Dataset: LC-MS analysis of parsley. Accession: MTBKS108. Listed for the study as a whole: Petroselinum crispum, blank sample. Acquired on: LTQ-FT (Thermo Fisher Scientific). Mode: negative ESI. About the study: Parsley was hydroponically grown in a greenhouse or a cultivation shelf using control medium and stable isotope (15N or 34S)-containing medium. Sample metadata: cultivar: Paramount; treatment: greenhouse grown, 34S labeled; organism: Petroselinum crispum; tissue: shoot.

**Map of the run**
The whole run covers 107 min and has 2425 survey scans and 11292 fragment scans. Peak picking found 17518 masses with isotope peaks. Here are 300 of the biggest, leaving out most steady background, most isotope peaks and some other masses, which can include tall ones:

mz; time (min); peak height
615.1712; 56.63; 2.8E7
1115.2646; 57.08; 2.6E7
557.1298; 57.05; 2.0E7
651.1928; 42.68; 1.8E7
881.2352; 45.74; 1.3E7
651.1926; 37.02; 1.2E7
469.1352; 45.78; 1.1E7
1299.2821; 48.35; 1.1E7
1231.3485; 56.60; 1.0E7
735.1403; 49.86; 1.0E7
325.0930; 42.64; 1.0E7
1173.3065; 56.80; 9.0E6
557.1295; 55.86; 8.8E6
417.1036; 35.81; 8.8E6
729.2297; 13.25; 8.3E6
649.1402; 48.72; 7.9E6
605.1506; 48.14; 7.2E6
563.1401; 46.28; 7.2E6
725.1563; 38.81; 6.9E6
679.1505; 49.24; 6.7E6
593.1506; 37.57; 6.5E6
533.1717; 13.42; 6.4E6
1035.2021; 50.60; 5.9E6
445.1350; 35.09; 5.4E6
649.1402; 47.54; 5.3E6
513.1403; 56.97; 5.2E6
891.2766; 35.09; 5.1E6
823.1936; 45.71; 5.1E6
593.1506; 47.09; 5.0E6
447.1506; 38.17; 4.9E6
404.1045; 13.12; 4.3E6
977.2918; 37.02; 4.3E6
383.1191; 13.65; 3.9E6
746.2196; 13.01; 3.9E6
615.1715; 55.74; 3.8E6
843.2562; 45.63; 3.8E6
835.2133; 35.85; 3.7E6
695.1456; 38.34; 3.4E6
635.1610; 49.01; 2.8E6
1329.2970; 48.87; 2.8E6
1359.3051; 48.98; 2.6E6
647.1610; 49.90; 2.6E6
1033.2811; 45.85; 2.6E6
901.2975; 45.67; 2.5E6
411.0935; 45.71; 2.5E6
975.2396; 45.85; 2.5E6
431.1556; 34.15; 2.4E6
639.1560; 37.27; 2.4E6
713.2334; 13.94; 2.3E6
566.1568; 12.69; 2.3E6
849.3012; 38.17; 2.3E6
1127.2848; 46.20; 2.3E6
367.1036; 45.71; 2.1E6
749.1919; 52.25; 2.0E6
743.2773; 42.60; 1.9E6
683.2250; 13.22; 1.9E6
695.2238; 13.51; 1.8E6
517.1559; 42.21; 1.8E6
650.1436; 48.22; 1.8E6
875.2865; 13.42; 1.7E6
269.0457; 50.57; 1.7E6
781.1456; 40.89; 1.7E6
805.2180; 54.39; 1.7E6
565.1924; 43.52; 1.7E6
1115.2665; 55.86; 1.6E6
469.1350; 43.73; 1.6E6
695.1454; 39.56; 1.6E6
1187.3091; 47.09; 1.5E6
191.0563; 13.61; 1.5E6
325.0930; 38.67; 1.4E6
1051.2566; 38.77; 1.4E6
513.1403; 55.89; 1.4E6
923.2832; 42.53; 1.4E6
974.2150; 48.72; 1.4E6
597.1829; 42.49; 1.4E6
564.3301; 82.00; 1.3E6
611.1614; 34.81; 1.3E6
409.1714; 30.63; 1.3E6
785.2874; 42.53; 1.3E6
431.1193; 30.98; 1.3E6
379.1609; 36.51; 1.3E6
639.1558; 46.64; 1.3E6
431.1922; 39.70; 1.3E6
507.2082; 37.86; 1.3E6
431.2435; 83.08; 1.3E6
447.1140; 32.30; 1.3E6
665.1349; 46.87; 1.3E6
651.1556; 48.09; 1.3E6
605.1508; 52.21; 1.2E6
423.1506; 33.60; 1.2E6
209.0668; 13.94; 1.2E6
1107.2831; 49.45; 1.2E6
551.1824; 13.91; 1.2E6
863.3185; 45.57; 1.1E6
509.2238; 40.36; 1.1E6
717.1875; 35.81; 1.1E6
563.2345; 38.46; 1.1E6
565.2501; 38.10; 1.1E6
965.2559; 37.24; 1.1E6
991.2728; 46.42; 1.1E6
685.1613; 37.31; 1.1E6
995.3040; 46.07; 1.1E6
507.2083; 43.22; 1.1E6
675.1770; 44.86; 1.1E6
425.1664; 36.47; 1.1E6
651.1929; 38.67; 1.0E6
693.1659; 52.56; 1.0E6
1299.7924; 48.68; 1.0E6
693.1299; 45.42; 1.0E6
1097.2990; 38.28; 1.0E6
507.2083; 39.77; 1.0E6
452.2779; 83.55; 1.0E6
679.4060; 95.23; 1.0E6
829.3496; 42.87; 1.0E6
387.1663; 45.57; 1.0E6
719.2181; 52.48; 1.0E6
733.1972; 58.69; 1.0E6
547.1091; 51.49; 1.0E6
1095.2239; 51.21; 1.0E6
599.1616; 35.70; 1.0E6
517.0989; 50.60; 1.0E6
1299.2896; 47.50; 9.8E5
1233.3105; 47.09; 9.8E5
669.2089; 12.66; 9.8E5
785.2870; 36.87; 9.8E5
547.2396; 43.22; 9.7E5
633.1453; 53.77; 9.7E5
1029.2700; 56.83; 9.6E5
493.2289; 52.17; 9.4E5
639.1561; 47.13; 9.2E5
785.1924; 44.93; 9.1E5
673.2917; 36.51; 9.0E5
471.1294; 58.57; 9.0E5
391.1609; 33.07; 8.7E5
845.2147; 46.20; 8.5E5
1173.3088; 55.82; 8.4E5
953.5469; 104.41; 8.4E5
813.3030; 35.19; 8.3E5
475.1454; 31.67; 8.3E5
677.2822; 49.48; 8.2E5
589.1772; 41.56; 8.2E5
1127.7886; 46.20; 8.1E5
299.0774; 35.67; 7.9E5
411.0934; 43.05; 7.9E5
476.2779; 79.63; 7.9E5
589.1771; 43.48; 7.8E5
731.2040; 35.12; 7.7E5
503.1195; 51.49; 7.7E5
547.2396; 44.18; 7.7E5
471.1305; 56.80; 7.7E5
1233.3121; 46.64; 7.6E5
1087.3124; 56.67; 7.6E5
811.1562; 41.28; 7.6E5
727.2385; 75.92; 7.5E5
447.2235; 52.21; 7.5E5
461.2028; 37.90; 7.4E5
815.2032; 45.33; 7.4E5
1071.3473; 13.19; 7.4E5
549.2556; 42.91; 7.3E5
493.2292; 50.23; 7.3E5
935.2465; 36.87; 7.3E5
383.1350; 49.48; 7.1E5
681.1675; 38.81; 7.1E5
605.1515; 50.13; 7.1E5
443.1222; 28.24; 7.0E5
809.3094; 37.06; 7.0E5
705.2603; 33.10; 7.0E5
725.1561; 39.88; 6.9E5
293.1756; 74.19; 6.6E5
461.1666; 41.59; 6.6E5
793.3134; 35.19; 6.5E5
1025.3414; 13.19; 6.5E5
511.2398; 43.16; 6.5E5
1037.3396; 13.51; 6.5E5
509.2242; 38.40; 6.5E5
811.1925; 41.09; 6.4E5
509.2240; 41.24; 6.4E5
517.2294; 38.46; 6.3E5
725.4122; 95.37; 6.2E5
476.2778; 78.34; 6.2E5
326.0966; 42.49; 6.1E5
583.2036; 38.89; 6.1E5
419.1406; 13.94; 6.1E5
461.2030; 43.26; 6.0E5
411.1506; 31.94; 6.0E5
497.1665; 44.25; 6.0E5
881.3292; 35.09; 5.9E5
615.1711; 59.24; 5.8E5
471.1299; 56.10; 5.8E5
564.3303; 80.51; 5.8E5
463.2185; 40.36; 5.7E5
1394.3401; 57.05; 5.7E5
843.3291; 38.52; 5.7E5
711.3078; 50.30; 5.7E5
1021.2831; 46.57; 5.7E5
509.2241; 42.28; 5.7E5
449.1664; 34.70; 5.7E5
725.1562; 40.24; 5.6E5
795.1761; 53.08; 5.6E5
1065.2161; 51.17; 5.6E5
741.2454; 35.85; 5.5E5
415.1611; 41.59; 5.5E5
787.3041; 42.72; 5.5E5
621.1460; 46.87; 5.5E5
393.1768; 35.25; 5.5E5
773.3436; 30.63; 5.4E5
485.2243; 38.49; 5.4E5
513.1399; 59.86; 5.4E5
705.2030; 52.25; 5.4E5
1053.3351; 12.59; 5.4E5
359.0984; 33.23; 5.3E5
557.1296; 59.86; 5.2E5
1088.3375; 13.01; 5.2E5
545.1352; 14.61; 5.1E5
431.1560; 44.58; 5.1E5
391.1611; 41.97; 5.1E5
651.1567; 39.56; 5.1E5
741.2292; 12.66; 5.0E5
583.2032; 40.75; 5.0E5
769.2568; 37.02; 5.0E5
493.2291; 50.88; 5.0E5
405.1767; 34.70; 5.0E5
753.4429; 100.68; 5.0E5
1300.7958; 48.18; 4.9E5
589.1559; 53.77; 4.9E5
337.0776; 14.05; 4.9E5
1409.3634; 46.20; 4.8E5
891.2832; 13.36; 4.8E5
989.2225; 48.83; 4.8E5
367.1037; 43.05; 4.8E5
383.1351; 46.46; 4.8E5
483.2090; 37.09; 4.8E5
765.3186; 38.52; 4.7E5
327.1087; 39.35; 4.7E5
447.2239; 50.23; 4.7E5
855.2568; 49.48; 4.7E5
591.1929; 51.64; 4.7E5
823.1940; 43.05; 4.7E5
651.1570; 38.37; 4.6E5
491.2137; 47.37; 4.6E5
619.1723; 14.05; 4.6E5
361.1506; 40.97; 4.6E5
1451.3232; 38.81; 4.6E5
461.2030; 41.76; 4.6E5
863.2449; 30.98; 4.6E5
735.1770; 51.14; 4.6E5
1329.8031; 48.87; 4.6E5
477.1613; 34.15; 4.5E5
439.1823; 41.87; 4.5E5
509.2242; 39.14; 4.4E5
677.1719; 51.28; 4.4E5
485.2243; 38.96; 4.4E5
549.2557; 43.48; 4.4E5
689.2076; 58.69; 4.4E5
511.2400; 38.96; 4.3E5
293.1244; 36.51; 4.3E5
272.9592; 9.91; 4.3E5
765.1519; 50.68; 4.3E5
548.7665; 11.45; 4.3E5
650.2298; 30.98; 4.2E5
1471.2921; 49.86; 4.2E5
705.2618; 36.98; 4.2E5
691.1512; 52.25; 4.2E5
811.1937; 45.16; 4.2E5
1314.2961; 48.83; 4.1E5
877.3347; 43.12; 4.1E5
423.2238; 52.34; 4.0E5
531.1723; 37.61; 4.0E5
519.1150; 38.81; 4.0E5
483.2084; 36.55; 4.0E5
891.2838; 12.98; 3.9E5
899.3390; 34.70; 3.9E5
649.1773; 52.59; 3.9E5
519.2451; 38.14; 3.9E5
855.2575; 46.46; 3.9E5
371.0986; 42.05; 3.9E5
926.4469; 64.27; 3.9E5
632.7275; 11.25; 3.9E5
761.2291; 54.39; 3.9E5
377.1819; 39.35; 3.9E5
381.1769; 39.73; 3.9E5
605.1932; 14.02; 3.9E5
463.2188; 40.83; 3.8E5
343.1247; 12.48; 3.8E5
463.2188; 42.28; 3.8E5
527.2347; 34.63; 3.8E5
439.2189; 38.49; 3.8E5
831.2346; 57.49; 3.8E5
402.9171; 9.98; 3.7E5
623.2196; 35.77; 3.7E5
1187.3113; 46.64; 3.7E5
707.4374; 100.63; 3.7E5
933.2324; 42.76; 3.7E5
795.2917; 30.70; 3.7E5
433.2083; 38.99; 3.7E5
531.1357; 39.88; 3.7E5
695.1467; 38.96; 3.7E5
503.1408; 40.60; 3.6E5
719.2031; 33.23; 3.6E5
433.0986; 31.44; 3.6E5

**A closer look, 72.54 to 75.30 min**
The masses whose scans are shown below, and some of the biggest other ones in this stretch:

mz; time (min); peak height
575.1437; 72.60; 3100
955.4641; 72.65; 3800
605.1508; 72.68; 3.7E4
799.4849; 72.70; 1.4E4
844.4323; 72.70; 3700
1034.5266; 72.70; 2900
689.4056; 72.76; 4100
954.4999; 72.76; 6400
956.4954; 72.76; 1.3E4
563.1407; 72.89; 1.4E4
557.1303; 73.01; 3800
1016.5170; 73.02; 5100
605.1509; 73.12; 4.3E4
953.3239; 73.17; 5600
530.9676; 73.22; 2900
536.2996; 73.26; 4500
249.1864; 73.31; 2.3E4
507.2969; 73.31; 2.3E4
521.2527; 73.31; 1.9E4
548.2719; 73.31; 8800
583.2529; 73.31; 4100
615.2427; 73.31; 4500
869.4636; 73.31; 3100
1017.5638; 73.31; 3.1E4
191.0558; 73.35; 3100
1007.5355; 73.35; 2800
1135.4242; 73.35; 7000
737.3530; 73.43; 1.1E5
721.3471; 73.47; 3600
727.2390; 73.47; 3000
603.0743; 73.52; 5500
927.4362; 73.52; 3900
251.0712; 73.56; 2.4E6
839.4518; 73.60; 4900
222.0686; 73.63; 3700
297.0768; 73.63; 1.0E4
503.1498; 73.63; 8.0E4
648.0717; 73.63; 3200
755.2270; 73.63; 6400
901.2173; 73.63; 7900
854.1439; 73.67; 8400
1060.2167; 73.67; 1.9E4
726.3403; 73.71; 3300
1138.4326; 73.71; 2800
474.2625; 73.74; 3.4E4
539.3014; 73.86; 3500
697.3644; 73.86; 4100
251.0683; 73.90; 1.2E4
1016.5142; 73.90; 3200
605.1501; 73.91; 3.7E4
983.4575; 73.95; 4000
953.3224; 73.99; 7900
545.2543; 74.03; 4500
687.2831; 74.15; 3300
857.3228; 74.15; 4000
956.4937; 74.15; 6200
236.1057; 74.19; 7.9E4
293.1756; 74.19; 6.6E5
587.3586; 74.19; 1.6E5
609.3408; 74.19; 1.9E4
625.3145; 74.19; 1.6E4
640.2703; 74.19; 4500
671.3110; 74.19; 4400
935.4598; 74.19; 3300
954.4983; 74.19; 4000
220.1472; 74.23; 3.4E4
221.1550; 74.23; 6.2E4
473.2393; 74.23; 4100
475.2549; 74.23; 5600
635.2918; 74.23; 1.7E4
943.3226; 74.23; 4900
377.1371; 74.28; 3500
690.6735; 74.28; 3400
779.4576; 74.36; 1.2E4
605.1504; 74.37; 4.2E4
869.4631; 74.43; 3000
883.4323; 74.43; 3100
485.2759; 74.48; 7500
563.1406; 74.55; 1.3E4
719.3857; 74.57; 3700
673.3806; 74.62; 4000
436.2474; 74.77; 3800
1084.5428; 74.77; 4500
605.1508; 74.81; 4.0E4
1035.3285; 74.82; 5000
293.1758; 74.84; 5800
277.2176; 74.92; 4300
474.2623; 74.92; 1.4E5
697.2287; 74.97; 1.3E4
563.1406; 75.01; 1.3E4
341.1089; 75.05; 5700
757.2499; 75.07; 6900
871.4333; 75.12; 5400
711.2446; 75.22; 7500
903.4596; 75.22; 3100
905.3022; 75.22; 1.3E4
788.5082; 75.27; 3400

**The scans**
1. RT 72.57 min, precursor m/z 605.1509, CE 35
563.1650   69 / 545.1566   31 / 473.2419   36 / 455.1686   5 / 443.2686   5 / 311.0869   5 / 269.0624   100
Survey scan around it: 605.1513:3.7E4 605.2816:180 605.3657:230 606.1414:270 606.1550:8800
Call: Tentative composition C28H29O15-. This scan alone may not settle the call.

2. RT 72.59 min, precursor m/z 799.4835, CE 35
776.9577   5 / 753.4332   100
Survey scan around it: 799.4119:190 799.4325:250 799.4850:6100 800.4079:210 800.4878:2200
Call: Tentative composition C42H71O14-. This scan alone may not settle the call. Much of the strong signal is not assigned to this ion.

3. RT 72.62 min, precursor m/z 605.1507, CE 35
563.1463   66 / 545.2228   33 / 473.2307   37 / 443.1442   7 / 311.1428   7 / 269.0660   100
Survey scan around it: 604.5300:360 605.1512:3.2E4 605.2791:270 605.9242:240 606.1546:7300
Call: Tentative composition C28H29O15-. This scan alone may not settle the call. Much of the strong signal is not assigned to this ion.

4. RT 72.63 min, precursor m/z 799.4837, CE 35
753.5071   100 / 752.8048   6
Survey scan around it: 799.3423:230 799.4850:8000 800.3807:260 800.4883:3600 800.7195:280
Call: Tentative composition C42H71O14-. This scan alone may not settle the call. Much of the strong signal is not assigned to this ion.

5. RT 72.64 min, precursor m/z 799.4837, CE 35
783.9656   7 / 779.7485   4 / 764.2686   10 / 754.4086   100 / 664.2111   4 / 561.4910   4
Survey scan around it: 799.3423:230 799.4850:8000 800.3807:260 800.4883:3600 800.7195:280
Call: Tentative composition C42H71O14-. This scan alone may not settle the call.

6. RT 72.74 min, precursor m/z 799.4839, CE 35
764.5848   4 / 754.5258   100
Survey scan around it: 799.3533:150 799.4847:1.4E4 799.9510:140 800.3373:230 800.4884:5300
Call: Tentative composition C42H71O14-. Much of the strong signal is not assigned to this ion.

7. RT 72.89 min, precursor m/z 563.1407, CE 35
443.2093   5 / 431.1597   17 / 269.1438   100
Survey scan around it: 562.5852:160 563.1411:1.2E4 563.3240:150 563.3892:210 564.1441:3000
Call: Tentative composition C26H27O14-. This scan alone may not settle the call. Much of the strong signal is not assigned to this ion.

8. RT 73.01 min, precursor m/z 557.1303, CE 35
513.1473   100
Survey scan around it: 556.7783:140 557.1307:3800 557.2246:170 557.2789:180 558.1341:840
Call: Formula candidates: C19H31N2O13P2-, score 0.10.

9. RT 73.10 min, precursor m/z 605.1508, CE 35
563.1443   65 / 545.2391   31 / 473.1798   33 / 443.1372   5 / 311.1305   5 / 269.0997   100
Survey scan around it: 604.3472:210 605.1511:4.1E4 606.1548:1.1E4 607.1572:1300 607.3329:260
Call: Ion formula C28H29O15-; adduct and structure open. This scan alone may not settle the call.

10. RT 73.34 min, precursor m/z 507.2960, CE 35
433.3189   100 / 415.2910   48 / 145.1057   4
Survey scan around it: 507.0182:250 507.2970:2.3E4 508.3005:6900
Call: Tentative composition C28H43O8-. This scan alone may not settle the call. Much of the strong signal is not assigned to this ion.

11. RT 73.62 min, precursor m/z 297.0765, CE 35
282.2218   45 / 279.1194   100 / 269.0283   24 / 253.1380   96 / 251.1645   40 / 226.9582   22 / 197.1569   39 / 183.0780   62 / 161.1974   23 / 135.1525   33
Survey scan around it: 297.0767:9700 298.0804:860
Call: Tentative composition C17H13O5-. This ion alone may not settle the call. Much of the strong signal is not assigned to this ion.

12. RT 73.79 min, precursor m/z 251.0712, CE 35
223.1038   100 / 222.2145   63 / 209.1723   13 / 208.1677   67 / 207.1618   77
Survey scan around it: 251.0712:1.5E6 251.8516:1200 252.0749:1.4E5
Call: Tentative composition C16H11O3-. This scan alone may not settle the call.

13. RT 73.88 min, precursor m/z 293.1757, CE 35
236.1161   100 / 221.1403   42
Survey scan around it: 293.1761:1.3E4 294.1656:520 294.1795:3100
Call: Tentative composition C17H25O4-. This scan alone may not settle the call. Much of the strong signal is not assigned to this ion.

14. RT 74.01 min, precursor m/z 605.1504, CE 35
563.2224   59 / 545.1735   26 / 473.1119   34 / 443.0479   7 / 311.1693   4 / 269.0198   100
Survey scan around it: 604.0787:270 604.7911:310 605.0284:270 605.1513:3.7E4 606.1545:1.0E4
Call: Ion formula C28H29O15-; adduct and structure open. This scan alone may not settle the call. Much of the strong signal is not assigned to this ion.

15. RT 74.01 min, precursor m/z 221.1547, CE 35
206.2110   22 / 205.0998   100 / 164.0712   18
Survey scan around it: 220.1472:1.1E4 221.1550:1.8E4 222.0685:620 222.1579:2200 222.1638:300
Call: Tentative composition C14H21O2-. This scan alone may not settle the call. Much of the strong signal is not assigned to this ion.

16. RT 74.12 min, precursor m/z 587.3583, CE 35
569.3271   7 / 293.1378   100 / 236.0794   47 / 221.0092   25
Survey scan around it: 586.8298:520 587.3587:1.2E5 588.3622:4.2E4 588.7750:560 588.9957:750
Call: Tentative composition C34H51O8-. This scan alone may not settle the call.

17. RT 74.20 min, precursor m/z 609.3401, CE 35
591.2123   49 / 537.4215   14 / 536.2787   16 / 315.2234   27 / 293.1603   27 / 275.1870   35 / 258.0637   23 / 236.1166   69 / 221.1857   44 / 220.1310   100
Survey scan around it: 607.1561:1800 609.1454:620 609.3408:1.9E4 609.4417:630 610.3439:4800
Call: Tentative composition C34H50NaO8-. This ion alone may not settle the call.

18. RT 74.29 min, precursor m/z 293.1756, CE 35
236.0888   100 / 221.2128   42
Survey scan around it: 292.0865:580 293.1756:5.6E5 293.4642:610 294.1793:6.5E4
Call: Ion formula C17H25O4-; adduct and structure open. This scan alone may not settle the call. Much of the strong signal is not assigned to this ion.

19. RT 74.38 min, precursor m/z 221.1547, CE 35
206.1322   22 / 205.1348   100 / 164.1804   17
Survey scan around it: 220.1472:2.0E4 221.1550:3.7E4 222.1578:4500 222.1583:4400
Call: Tentative composition C14H21O2-. This scan alone may not settle the call. Much of the strong signal is not assigned to this ion.

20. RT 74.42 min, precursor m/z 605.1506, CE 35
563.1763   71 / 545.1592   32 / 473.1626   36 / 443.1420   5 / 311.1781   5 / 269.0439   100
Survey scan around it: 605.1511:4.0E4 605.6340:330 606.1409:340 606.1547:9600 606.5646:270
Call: Ion formula C28H29O15-; adduct and structure open. This scan alone may not settle the call. Much of the strong signal is not assigned to this ion.

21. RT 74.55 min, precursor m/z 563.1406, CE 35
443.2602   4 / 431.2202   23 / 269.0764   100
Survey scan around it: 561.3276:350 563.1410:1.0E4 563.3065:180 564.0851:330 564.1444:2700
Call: Ion formula C26H27O14-; adduct and structure open. Much of the strong signal is not assigned to this ion.

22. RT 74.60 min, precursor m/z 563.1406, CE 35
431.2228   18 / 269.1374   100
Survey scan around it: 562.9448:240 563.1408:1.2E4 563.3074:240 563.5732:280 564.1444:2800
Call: Ion formula C26H27O14-; adduct and structure open. This scan alone may not settle the call.

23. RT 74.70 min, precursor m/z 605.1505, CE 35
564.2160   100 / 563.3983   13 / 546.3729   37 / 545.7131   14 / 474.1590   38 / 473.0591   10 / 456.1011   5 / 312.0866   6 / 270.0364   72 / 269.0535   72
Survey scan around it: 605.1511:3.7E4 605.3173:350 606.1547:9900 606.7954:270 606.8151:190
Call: Tentative composition C28H29O15-. This scan alone may not settle the call. Much of the strong signal is not assigned to this ion.

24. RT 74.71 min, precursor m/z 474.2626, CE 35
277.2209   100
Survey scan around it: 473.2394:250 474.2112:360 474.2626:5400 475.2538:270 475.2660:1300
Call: Tentative composition C23H41NO7P-. This scan alone may not settle the call.

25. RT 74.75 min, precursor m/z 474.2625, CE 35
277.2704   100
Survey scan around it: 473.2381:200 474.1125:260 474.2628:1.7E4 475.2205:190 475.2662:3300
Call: Tentative composition C23H41NO7P-. This scan alone may not settle the call. Much of the strong signal is not assigned to this ion.

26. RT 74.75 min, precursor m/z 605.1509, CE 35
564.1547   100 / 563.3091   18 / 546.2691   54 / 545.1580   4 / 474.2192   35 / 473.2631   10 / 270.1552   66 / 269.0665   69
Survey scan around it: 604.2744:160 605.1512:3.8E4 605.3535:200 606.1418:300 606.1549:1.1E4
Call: Tentative composition C28H29O15-. Much of the strong signal is not assigned to this ion.

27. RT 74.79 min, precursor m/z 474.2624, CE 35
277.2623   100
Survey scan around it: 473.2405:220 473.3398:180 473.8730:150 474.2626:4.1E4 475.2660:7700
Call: Tentative composition C23H41NO7P-. This scan alone may not settle the call.

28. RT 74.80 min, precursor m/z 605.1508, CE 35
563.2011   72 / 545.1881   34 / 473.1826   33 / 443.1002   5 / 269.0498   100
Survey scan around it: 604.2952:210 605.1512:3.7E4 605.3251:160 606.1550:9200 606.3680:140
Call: Ion formula C28H29O15-; adduct and structure open. This scan alone may not settle the call.

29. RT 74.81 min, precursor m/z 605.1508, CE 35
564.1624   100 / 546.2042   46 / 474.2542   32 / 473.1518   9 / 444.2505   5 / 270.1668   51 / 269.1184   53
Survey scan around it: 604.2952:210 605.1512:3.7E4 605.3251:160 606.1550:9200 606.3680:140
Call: Tentative composition C28H29O15-. This scan alone may not settle the call. Much of the strong signal is not assigned to this ion.

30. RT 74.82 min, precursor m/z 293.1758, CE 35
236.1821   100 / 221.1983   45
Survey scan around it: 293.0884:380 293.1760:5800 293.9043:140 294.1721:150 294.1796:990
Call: Tentative composition C17H25O4-. Much of the strong signal is not assigned to this ion.

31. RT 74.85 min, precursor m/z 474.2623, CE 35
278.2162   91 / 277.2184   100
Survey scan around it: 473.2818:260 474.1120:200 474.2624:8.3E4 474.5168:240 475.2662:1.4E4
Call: A weak lead: LPE 18:3, C23H42NO7P, [M-H]-. (p = 0.69).
Peak formulas, by exact mass:
  277.2184 = C18H29O2-

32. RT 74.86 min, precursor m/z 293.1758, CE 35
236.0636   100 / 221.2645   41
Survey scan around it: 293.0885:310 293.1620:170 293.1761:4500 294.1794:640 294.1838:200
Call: Tentative composition C17H25O4-. Much of the strong signal is not assigned to this ion.

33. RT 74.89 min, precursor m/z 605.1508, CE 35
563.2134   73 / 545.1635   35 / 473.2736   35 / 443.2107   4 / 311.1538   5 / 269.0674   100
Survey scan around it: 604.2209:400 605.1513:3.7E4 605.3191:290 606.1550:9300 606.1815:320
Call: Tentative composition C28H29O15-. This scan alone may not settle the call.

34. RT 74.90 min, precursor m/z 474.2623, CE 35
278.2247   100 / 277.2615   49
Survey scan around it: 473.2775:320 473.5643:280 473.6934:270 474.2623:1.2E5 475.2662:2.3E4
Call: Probably LPE 18:3, C23H42NO7P, as [M-H]-. (p = 0.71)

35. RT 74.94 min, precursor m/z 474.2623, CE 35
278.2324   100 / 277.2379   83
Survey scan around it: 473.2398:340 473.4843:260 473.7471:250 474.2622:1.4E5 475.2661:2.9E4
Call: Tentative composition C23H41NO7P-. This scan alone may not settle the call.

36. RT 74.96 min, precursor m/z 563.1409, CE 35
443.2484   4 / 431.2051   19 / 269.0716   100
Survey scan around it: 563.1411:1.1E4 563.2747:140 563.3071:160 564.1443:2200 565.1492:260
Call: Tentative composition C26H27O14-. This scan alone may not settle the call. Much of the strong signal is not assigned to this ion.

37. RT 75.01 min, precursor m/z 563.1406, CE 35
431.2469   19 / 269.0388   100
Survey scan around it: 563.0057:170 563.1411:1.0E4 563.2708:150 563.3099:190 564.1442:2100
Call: Ion formula C26H27O14-; adduct and structure open. This scan alone may not settle the call. (p = 0.97).
Ranked candidates for C26H28O14 [M-H]-:
  Apiin, O=c1cc(-c2ccc(O)cc2)oc2cc(OC3OC(CO)C(O)C(O)C3OC3OCC(O)(CO)C3O)cc(O)c12 0.12
  O=c1cc(-c2ccc(O)cc2)oc2cc(OC3OC(CO)C(OC4OCC(O)(CO)C4O)C(O)C3O)cc(O)c12 0.03
  something else 0.85

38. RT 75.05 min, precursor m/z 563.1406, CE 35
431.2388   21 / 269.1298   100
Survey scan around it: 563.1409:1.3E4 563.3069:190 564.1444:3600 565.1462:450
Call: Ion formula C26H27O14-; adduct and structure open. This scan alone may not settle the call. Much of the strong signal is not assigned to this ion.

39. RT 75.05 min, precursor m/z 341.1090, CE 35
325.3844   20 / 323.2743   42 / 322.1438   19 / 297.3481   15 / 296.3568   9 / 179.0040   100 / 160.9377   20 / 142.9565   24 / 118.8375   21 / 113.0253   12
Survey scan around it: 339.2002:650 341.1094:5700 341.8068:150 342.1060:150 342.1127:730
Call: Tentative composition C12H21O11-. Much of the strong signal is not assigned to this ion.

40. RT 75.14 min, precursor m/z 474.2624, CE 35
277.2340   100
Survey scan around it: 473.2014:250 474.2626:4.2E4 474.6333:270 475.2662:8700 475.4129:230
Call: Tentative composition C23H41NO7P-. This scan alone may not settle the call.

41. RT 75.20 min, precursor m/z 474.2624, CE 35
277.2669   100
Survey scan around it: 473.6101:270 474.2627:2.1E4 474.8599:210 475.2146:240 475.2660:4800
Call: Tentative composition C23H41NO7P-.

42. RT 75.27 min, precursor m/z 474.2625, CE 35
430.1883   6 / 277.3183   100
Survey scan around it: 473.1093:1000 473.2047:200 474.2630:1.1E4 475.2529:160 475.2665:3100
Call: Tentative composition C23H41NO7P-. This scan alone may not settle the call. Much of the strong signal is not assigned to this ion.

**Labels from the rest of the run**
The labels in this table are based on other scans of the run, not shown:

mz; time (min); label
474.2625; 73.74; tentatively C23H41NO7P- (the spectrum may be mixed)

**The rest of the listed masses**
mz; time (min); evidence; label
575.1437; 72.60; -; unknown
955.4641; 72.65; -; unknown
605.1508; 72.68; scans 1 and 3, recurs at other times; tentatively C28H29O15- (perhaps background, or a peak's tail)
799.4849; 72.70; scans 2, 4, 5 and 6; tentatively C42H71O14- (the spectrum may be mixed)
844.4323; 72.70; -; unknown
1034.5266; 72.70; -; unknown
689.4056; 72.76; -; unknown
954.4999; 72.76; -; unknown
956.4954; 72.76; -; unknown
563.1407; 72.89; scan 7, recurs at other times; tentatively C26H27O14- (the spectrum may be mixed) (perhaps background, or a peak's tail)
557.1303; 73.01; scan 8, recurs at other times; unknown (perhaps background, or a peak's tail)
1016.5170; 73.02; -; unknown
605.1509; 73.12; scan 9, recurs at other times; probably C28H29O15- (perhaps background, or a peak's tail)
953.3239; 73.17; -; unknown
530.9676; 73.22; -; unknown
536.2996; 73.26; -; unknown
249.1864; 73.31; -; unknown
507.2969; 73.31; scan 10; tentatively C28H43O8- (the spectrum may be mixed)
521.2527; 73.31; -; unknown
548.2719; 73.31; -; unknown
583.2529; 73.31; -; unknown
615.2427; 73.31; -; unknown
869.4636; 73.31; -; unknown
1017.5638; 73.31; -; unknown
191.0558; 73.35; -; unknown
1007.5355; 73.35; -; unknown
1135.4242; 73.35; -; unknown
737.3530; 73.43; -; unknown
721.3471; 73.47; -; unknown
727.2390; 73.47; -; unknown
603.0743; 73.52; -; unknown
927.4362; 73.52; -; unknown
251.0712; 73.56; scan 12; tentatively C16H11O3-, which with 297.0768 and 503.1498 fits [M-H]- of C16H12O3
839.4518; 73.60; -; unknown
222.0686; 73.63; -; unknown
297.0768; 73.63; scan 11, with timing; probably [M+HCOO]- of the molecule that gives 251.0712 (tentatively C16H12O3)
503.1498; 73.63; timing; probably [2M-H]- of the molecule that gives 251.0712 (tentatively C16H12O3)
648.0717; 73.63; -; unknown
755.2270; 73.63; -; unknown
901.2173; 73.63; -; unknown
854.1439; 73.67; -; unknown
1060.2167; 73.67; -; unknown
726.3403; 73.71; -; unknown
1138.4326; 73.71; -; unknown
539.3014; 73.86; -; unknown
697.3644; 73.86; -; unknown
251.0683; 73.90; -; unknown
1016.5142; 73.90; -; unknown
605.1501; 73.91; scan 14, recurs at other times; probably C28H29O15- (the spectrum may be mixed) (perhaps background, or a peak's tail)
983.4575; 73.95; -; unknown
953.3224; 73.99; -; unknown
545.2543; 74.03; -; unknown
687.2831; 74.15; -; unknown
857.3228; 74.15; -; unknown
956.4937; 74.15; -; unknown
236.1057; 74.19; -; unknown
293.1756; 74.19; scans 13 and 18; tentatively C17H25O4- (the spectrum may be mixed)
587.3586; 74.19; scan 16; tentatively C34H51O8-
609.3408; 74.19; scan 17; tentatively C34H50NaO8-
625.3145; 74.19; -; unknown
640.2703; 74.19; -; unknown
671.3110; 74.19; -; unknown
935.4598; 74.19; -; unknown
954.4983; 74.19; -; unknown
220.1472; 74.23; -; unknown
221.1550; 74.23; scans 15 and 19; tentatively C14H21O2- (the spectrum may be mixed)
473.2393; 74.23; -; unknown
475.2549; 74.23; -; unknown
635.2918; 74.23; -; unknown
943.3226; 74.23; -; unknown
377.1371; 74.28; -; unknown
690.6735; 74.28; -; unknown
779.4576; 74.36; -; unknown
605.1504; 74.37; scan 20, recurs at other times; probably C28H29O15- (the spectrum may be mixed) (perhaps background, or a peak's tail)
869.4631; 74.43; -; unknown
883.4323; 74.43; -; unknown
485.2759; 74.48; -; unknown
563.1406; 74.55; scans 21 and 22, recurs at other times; probably C26H27O14- (the spectrum may be mixed) (perhaps background, or a peak's tail)
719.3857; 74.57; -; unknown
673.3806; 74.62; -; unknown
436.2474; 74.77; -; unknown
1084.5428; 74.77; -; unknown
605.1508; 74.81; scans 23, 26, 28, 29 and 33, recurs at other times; tentatively C28H29O15- (the spectrum may be mixed) (perhaps background, or a peak's tail)
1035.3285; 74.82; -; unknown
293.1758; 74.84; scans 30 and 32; tentatively C17H25O4- (the spectrum may be mixed)
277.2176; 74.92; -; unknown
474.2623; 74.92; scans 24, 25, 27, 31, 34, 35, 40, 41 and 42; likely LPE 18:3, C23H42NO7P [M-H]-
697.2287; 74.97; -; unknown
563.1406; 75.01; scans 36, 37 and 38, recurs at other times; tentatively C26H27O14- (the spectrum may be mixed) (perhaps background, or a peak's tail)
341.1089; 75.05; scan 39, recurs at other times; tentatively C12H21O11- (the spectrum may be mixed) (perhaps background, or a peak's tail)
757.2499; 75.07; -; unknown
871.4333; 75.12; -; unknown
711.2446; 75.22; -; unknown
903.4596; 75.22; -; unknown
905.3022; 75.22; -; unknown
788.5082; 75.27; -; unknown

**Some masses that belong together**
- At 73.56 min, 3 masses probably come from one molecule, C16H12O3: 251.0712 [M-H]-, 297.0768 [M+HCOO]- and 503.1498 [2M-H]-.